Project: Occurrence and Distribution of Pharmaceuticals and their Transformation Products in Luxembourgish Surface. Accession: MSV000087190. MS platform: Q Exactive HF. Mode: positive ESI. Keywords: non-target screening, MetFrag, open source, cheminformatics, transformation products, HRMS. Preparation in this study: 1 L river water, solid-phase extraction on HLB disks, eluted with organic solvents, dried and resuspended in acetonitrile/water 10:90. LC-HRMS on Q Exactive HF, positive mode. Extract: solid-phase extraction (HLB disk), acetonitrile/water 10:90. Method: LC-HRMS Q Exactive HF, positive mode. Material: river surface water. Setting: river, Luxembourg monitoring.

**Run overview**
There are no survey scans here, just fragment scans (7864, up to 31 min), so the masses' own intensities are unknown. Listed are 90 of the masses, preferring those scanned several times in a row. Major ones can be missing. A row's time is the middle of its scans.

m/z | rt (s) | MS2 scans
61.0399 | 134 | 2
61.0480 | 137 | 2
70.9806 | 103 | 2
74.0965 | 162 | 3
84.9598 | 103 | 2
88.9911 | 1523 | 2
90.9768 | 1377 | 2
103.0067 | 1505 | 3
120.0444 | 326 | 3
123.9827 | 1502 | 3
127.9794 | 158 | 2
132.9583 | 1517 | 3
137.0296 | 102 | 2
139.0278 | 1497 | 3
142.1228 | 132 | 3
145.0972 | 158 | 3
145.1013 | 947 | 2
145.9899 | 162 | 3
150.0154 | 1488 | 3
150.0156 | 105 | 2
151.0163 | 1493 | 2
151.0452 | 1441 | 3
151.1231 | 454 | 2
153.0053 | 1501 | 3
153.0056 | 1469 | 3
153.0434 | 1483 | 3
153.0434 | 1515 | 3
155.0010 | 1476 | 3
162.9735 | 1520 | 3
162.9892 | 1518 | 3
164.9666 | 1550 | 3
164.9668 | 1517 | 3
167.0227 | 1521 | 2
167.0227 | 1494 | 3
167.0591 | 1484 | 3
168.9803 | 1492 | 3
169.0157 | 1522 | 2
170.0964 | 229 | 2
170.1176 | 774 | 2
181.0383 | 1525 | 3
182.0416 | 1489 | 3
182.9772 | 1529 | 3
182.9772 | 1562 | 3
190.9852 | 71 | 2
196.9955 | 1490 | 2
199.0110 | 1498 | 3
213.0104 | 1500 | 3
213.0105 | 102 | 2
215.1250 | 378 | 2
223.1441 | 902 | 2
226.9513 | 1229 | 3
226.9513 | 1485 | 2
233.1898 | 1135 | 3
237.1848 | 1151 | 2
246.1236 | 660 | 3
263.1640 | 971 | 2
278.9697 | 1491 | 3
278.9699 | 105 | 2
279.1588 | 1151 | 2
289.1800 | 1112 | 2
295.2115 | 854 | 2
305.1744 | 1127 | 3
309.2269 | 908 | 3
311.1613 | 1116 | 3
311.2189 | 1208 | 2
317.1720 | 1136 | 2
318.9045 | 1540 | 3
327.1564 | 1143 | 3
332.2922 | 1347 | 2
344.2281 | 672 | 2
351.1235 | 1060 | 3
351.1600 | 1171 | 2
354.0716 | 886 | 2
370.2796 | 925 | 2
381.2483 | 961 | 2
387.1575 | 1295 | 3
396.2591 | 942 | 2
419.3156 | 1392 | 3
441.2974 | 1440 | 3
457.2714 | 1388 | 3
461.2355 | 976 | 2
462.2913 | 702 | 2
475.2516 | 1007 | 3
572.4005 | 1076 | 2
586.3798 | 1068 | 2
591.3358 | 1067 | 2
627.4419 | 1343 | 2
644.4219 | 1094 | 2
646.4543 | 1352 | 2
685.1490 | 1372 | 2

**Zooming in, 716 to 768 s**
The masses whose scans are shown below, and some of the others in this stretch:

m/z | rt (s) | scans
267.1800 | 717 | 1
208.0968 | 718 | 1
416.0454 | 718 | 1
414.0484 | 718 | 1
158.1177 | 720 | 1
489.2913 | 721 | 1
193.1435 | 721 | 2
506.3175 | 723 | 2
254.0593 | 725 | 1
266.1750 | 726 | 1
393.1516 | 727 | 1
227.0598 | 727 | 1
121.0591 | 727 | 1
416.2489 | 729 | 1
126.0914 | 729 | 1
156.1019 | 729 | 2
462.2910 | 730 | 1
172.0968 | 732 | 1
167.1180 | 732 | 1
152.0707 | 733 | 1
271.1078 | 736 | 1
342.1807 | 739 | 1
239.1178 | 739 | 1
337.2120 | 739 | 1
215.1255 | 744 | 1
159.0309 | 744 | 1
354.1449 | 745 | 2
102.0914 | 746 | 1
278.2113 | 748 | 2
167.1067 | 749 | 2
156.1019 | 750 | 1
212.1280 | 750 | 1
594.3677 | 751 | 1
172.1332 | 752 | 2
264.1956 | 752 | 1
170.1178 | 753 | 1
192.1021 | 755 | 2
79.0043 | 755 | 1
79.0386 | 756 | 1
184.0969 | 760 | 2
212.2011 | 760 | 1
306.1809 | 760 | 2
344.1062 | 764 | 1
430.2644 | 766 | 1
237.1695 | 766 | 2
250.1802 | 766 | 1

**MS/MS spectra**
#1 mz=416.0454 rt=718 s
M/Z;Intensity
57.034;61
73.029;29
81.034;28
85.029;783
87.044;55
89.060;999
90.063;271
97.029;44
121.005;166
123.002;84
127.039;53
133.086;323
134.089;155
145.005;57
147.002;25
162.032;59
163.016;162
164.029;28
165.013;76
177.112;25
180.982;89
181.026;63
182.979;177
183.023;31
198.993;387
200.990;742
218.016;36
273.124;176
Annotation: [M+NH4]+ of C12H19Cl3O8; a weak lead is Sucralose, OCC1OC(OC2(CCl)OC(CCl)C(O)C2O)C(O)C(O)C1Cl or something close to it. The selected precursor is its M+2 isotope peak. Estimated probability 0.62.

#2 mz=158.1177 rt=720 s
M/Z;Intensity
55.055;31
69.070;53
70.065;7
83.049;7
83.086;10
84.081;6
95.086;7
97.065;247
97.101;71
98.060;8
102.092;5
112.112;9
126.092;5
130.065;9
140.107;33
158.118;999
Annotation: Ion formula C8H16NO2+; adduct and structure open. Estimated probability 1.00.
Annotated peaks: 158.118 precursor | 140.107 C8H14NO+ (H2O lost) | 97.101 C7H13+ (CH3NO2 lost) | 97.065 C6H9O+ (C2H7NO lost) | 83.086 C6H11+ (C2H5NO2 lost) | 69.070 C5H9+ (C3H7NO2 lost) | 55.055 C4H7+ (C4H9NO2 lost)

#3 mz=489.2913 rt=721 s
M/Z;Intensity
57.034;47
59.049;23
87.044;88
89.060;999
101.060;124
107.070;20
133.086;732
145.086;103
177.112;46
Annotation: Ion formula C21H45O12+; adduct and structure open. Estimated probability 0.97.
Annotated peaks: 177.112 C8H17O4+ | 145.086 C7H13O3+ | 133.086 C6H13O3+ | 101.060 C5H9O2+ | 89.060 C4H9O2+ | 87.044 C4H7O2+ | 57.034 C3H5O+

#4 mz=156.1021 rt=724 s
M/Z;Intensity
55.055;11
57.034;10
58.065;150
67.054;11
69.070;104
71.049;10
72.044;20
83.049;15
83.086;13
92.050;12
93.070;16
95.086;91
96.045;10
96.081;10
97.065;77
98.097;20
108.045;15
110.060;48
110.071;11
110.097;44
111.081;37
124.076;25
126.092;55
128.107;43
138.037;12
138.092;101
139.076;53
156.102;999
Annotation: Ion formula C8H14NO2+; adduct and structure open. Estimated probability 0.99.
Annotated peaks: 156.102 precursor | 139.076 C8H11O2+ (NH3 lost) | 138.092 C8H12NO+ (H2O lost) | 128.107 C7H14NO+ (CO lost) | 126.092 C7H12NO+ (CH2O lost) | 124.076 C7H10NO+ (CH4O lost) | 111.081 C7H11O+ (CH3NO lost) | 110.097 C7H12N+ (CH2O2 lost) | 110.060 C6H8NO+ (C2H6O lost) | 108.045 C6H6NO+ | 98.097 C6H12N+ (C2H2O2 lost) | 97.065 C6H9O+ (C2H5NO lost) | 96.081 C6H10N+ (C2H4O2 lost) | 96.045 C5H6NO+ (C3H8O lost) | 95.086 C7H11+ (CH3NO2 lost) | 93.070 C7H9+ (CH5NO2 lost) | 92.050 C6H6N+ | 83.086 C6H11+ (C2H3NO2 lost) | 83.049 C5H7O+ (C3H7NO lost) | 72.044 C3H6NO+ (C5H8O lost) | 71.049 C4H7O+ (C4H7NO lost) | 69.070 C5H9+ (C3H5NO2 lost) | 67.054 C5H7+ (C3H7NO2 lost) | 58.065 C3H8N+ (C5H6O2 lost) | 57.034 C3H5O+ (C5H9NO lost) | 55.055 C4H7+ (C4H7NO2 lost)

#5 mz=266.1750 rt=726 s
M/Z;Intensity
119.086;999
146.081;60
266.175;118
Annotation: Ion formula C15H24NO3+; adduct and structure open. Estimated probability 0.99.
Annotated peaks: 266.175 precursor | 146.081 C6H12NO3+ (C9H12 lost) | 119.086 C9H11+ (C6H13NO3 lost)

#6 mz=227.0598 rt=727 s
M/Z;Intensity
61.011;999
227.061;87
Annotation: Likely formula C8H10N4O2S ([M+H]+, ion C8H11N4O2S+). Estimated probability 0.76.
Structure candidates for C8H10N4O2S [M+H]+, most likely first: 7% CSCn1cnc2c1c(=O)[nH]c(=O)n2C (in silico) | 6% CSCn1cnc2[nH]c(=O)n(C)c(=O)c21 (in silico) | 87% other
Annotated peaks: 227.061 precursor | 61.011 C2H5S+ (C6H6N4O2 lost)

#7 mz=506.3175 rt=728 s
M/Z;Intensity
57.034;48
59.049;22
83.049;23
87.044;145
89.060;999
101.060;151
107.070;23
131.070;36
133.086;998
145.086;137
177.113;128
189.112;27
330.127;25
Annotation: Likely formula C21H44O12 ([M+NH4]+, ion C21H48NO12+). Estimated probability 0.98.
Structure candidates for C21H44O12 [M+NH4]+, most likely first: 6% OCCOCCOCCOCCOCCOCC(O)COCCOCCOCCOCCO (in silico) | 6% OCCOCCOCCOCCOCCOCCOCC(O)COCCOCCOCCO (in silico) | 88% other
Annotated peaks: 177.113 C8H17O4+ | 145.086 C7H13O3+ | 133.086 C6H13O3+ | 101.060 C5H9O2+ | 89.060 C4H9O2+ | 87.044 C4H7O2+ | 57.034 C3H5O+

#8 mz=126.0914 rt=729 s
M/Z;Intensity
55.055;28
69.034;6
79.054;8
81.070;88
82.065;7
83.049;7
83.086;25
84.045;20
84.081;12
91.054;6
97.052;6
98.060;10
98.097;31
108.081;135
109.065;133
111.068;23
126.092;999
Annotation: Ion formula C7H12NO+; adduct and structure open. Estimated probability 1.00.
Annotated peaks: 126.092 precursor | 109.065 C7H9O+ (NH3 lost) | 108.081 C7H10N+ (H2O lost) | 98.097 C6H12N+ (CO lost) | 98.060 C5H8NO+ (C2H4 lost) | 91.054 C7H7+ (H2O + NH3 lost) | 84.081 C5H10N+ (C2H2O lost) | 84.045 C4H6NO+ (C3H6 lost) | 83.086 C6H11+ (HNCO lost) | 83.049 C5H7O+ (C2H5N lost) | 82.065 C5H8N+ (C2H4O lost) | 81.070 C6H9+ (CH3NO lost) | 79.054 C6H7+ (CH5NO lost) | 69.034 C4H5O+ (C3H7N lost) | 55.055 C4H7+ (C3H5NO lost)

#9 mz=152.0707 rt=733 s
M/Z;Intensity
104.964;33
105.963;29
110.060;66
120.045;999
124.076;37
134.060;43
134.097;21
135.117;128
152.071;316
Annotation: [M+H]+ of C8H9NO2; a weak lead is Methyl anthranilate, COC(=O)c1ccccc1N or something close to it. Estimated probability 0.59.
Structure candidates for C8H9NO2 [M+H]+, most likely first: 36% Methyl anthranilate, COC(=O)c1ccccc1N | 64% other
Annotated peaks: 152.071 precursor | 134.060 C8H8NO+ (H2O lost) | 120.045 C7H6NO+ (CH4O lost) | 110.060 C6H8NO+ (C2H2O lost)

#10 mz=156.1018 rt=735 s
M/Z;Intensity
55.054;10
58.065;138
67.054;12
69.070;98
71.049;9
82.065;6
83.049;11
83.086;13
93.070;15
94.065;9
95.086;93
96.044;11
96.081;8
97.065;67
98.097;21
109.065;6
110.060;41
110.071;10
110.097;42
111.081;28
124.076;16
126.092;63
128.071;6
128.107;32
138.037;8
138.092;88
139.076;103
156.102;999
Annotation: Ion formula C8H14NO2+; adduct and structure open. Estimated probability 0.99.
Annotated peaks: 156.102 precursor | 139.076 C8H11O2+ (NH3 lost) | 138.092 C8H12NO+ (H2O lost) | 128.107 C7H14NO+ (CO lost) | 128.071 C6H10NO2+ (C2H4 lost) | 126.092 C7H12NO+ (CH2O lost) | 124.076 C7H10NO+ (CH4O lost) | 111.081 C7H11O+ (CH3NO lost) | 110.097 C7H12N+ (CH2O2 lost) | 110.060 C6H8NO+ (C2H6O lost) | 109.065 C7H9O+ (CH5NO lost) | 98.097 C6H12N+ (C2H2O2 lost) | 97.065 C6H9O+ (C2H5NO lost) | 96.081 C6H10N+ (C2H4O2 lost) | 96.044 C5H6NO+ (C3H8O lost) | 95.086 C7H11+ (CH3NO2 lost) | 94.065 C6H8N+ (C2H6O2 lost) | 93.070 C7H9+ (CH5NO2 lost) | 83.086 C6H11+ (C2H3NO2 lost) | 83.049 C5H7O+ (C3H7NO lost) | 82.065 C5H8N+ (C3H6O2 lost) | 71.049 C4H7O+ (C4H7NO lost) | 69.070 C5H9+ (C3H5NO2 lost) | 67.054 C5H7+ (C3H7NO2 lost) | 58.065 C3H8N+ (C5H6O2 lost) | 55.054 C4H7+ (C4H7NO2 lost)

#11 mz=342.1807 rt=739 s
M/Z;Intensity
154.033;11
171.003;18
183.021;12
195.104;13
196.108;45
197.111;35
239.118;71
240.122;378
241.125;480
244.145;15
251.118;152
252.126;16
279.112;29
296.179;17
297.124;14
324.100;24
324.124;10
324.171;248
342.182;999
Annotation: Mass differences fit H2O to 324.171, C3H9NO2 to 251.118. No formula scored well. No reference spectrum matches.

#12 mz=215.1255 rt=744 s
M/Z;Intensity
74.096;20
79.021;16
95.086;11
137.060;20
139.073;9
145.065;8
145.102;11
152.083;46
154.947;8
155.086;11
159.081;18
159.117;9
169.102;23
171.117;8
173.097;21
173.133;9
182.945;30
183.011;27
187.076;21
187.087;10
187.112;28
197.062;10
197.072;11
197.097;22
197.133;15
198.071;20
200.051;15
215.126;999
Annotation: Best ion formula, uncertain: C9H20NaO4+. This ion alone may not settle the call.

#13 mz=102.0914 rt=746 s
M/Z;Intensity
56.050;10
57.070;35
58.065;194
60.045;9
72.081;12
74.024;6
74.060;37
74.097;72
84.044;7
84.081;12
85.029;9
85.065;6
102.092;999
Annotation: Ion formula C5H12NO+; adduct and structure open. Estimated probability 1.00.
Annotated peaks: 102.092 precursor | 84.081 C5H10N+ (H2O lost) | 74.097 C4H12N+ (CO lost) | 74.060 C3H8NO+ (C2H4 lost) | 72.081 C4H10N+ (CH2O lost) | 60.045 C2H6NO+ (C3H6 lost) | 58.065 C3H8N+ (C2H4O lost) | 57.070 C4H9+ (CH3NO lost) | 56.050 C3H6N+ (C2H6O lost)

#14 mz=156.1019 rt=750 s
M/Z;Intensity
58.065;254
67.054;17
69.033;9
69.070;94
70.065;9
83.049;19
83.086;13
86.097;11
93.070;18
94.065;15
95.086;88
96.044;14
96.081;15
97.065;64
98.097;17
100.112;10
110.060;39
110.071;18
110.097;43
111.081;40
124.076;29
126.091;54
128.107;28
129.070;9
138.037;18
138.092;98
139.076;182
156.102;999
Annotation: Ion formula C8H14NO2+; adduct and structure open. Estimated probability 0.99.
Annotated peaks: 156.102 precursor | 139.076 C8H11O2+ (NH3 lost) | 138.092 C8H12NO+ (H2O lost) | 128.107 C7H14NO+ (CO lost) | 126.091 C7H12NO+ (CH2O lost) | 124.076 C7H10NO+ (CH4O lost) | 111.081 C7H11O+ (CH3NO lost) | 110.097 C7H12N+ (CH2O2 lost) | 110.060 C6H8NO+ (C2H6O lost) | 98.097 C6H12N+ (C2H2O2 lost) | 97.065 C6H9O+ (C2H5NO lost) | 96.081 C6H10N+ (C2H4O2 lost) | 96.044 C5H6NO+ (C3H8O lost) | 95.086 C7H11+ (CH3NO2 lost) | 94.065 C6H8N+ (C2H6O2 lost) | 93.070 C7H9+ (CH5NO2 lost) | 86.097 C5H12N+ (C3H2O2 lost) | 83.086 C6H11+ (C2H3NO2 lost) | 83.049 C5H7O+ (C3H7NO lost) | 69.070 C5H9+ (C3H5NO2 lost) | 67.054 C5H7+ (C3H7NO2 lost) | 58.065 C3H8N+ (C5H6O2 lost)

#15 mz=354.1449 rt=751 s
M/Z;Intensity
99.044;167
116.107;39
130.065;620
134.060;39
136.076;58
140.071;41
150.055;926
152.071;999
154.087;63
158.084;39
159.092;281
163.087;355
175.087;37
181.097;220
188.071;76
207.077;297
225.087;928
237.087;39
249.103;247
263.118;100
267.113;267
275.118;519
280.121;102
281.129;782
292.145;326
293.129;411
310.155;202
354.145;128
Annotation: [M+H]+ of C19H19N3O4; a weak lead is Cc1ncc(CO)c(C2NC(C(=O)O)Cc3c2[nH]c2ccccc32)c1O or something close to it. Estimated probability 0.50.
Structure candidates for C19H19N3O4 [M+H]+, most likely first: 40% Cc1ncc(CO)c(C2NC(C(=O)O)Cc3c2[nH]c2ccccc32)c1O | 5% Cc1ncc(CO)c(C=NC(Cc2c[nH]c3ccccc23)C(=O)O)c1O | 4% O=C(O)C1=CC(=CC=NC(Cc2c[nH]c3ccccc23)C(=O)O)CCN1 | 51% other
Annotated peaks: 354.145 precursor | 310.155 C18H20N3O2+ (CO2 lost) | 293.129 C18H17N2O2+ (CH3NO2 lost) | 292.145 C18H18N3O+ (CH2O3 lost) | 281.129 C17H17N2O2+ (C2H3NO2 lost) | 280.121 C17H16N2O2+• | 275.118 C18H15N2O+ (CH5NO3 lost) | 267.113 C16H15N2O2+ (C3H5NO2 lost) | 263.118 C17H15N2O+ (C2H5NO3 lost) | 249.103 C16H13N2O+ (C3H7NO3 lost) | 225.087 C10H13N2O4+ (C9H7N lost) | 207.077 C10H11N2O3+ (C9H9NO lost) | 188.071 C11H10NO2+ (C8H10N2O2 lost) | 181.097 C9H13N2O2+ (C10H7NO2 lost) | 163.087 C9H11N2O+ (C10H9NO3 lost) | 159.092 C10H11N2+ (C9H9NO4 lost) | 154.087 C8H12NO2+ | 152.071 C8H10NO2+ | 150.055 C8H8NO2+ | 140.071 C7H10NO2+ | 136.076 C8H10NO+ | 130.065 C9H8N+ | 99.044 C5H7O2+

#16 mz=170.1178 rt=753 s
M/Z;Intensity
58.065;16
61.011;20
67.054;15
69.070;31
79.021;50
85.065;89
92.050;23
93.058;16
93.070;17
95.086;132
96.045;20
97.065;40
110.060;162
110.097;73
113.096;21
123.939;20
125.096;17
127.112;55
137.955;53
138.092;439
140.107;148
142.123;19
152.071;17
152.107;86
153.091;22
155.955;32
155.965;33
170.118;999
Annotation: Ion formula C9H16NO2+; adduct and structure open. Estimated probability 1.00.
Annotated peaks: 170.118 precursor | 153.091 C9H13O2+ (NH3 lost) | 152.107 C9H14NO+ (H2O lost) | 142.123 C8H16NO+ (CO lost) | 140.107 C8H14NO+ (CH2O lost) | 138.092 C8H12NO+ (CH4O lost) | 127.112 C8H15O+ (HNCO lost) | 113.096 C7H13O+ (C2H3NO lost) | 110.097 C7H12N+ (C2H4O2 lost) | 110.060 C6H8NO+ (C3H8O lost) | 97.065 C6H9O+ (C3H7NO lost) | 96.045 C5H6NO+ (C4H10O lost) | 95.086 C7H11+ (C2H5NO2 lost) | 92.050 C6H6N+ | 85.065 C5H9O+ (C4H7NO lost) | 69.070 C5H9+ (C4H7NO2 lost)

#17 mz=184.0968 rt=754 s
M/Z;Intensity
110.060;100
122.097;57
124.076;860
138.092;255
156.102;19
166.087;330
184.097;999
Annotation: Likely formula C9H13NO3 ([M+H]+, ion C9H14NO3+). Estimated probability 0.92.
Structure candidates for C9H13NO3 [M+H]+, most likely first: 7% CC1(C)OC(=O)C2C(=O)NCCC21 | 4% O=C(O)CC12CCCN1C(=O)CC2 (in silico) | 89% other
Annotated peaks: 184.097 precursor | 166.087 C9H12NO2+ (H2O lost) | 138.092 C8H12NO+ (CH2O2 lost) | 124.076 C7H10NO+ (C2H4O2 lost) | 122.097 C8H12N+ (CH2O3 lost) | 110.060 C6H8NO+ (C3H6O2 lost)

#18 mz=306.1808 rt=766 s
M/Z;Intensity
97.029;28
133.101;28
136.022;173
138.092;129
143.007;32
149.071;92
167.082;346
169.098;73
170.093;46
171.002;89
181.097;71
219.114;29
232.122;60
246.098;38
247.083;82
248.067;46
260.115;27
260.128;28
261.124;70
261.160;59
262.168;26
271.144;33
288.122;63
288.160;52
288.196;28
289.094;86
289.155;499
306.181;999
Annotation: Best ion formula, uncertain: C16H24N3O3+. Estimated probability 0.86.
Annotated peaks: 306.181 precursor | 289.155 C16H21N2O3+ (NH3 lost) | 271.144 C16H19N2O2+ (H2O + NH3 lost) | 261.160 C15H21N2O2+ (CH3NO lost) | 261.124 C14H17N2O3+ (C2H7N lost) | 260.128 C15H18NO3+ (CH6N2 lost) | 232.122 C13H16N2O2+• | 219.114 C12H15N2O2+ (C4H9NO lost) | 181.097 C9H13N2O2+ (C7H11NO lost) | 170.093 C7H12N3O2+ (C9H12O lost) | 169.098 C8H13N2O2+ (C8H11NO lost) | 167.082 C8H11N2O2+ (C8H13NO lost) | 149.071 C8H9N2O+ (C8H15NO2 lost) | 138.092 C8H12NO+ (C8H12N2O2 lost) | 133.101 C10H13+ (C6H11N3O3 lost) | 97.029 C5H5O2+

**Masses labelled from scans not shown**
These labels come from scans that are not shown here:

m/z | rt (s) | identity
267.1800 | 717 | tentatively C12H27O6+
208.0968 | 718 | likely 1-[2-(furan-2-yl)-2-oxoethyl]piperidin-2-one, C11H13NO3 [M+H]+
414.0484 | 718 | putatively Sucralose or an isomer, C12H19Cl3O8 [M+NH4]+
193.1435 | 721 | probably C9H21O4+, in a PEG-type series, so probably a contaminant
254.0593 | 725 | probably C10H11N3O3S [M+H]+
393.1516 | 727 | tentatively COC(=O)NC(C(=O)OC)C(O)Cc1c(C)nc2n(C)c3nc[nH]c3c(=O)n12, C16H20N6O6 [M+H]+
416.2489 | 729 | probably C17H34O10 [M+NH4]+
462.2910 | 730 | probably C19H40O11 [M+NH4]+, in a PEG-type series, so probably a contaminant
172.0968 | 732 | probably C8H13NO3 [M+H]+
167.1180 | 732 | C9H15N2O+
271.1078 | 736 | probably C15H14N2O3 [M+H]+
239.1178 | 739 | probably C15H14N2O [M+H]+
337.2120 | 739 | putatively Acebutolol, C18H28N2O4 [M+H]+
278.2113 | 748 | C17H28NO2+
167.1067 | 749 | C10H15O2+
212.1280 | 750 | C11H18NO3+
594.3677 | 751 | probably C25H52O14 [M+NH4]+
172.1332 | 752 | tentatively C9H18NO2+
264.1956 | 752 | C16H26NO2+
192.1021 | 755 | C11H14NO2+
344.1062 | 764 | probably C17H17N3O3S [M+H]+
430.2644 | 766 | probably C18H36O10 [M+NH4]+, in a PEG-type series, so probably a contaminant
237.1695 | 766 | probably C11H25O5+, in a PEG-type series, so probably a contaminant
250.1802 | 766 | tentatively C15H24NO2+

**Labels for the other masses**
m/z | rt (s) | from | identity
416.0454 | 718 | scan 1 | perhaps an isotope peak of C12H23Cl3NO8+
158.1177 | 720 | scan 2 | C8H16NO2+
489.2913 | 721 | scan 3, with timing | probably [M+H]+ of the molecule that gives 506.3175 (C21H44O12), in a PEG-type series, so probably a contaminant
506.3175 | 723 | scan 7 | probably C21H44O12 [M+NH4]+, in a PEG-type series, so probably a contaminant
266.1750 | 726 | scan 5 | C15H24NO3+
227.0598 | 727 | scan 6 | probably C8H10N4O2S [M+H]+
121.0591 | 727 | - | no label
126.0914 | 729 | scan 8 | C7H12NO+
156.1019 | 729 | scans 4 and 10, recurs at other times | C8H14NO2+ (perhaps background, or a peak's tail)
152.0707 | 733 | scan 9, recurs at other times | tentatively Methyl anthranilate or an isomer, C8H9NO2 [M+H]+ (perhaps background, or a peak's tail)
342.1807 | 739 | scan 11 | no label
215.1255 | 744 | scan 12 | tentatively C9H20NaO4+
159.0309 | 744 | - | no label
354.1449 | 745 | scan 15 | tentatively Cc1ncc(CO)c(C2NC(C(=O)O)Cc3c2[nH]c2ccccc32)c1O or an isomer, C19H19N3O4 [M+H]+
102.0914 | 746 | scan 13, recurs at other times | C5H12NO+ (perhaps background, or a peak's tail)
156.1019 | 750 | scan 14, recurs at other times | C8H14NO2+ (perhaps background, or a peak's tail)
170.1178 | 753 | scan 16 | C9H16NO2+
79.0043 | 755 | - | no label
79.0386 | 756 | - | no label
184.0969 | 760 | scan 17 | probably C9H13NO3 [M+H]+
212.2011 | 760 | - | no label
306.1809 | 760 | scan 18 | tentatively C16H24N3O3+

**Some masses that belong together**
- At 723 s, 2 masses probably come from one molecule, C21H44O12, in a PEG-type series, so probably a contaminant: 506.3175 [M+NH4]+ and 489.2913 [M+H]+.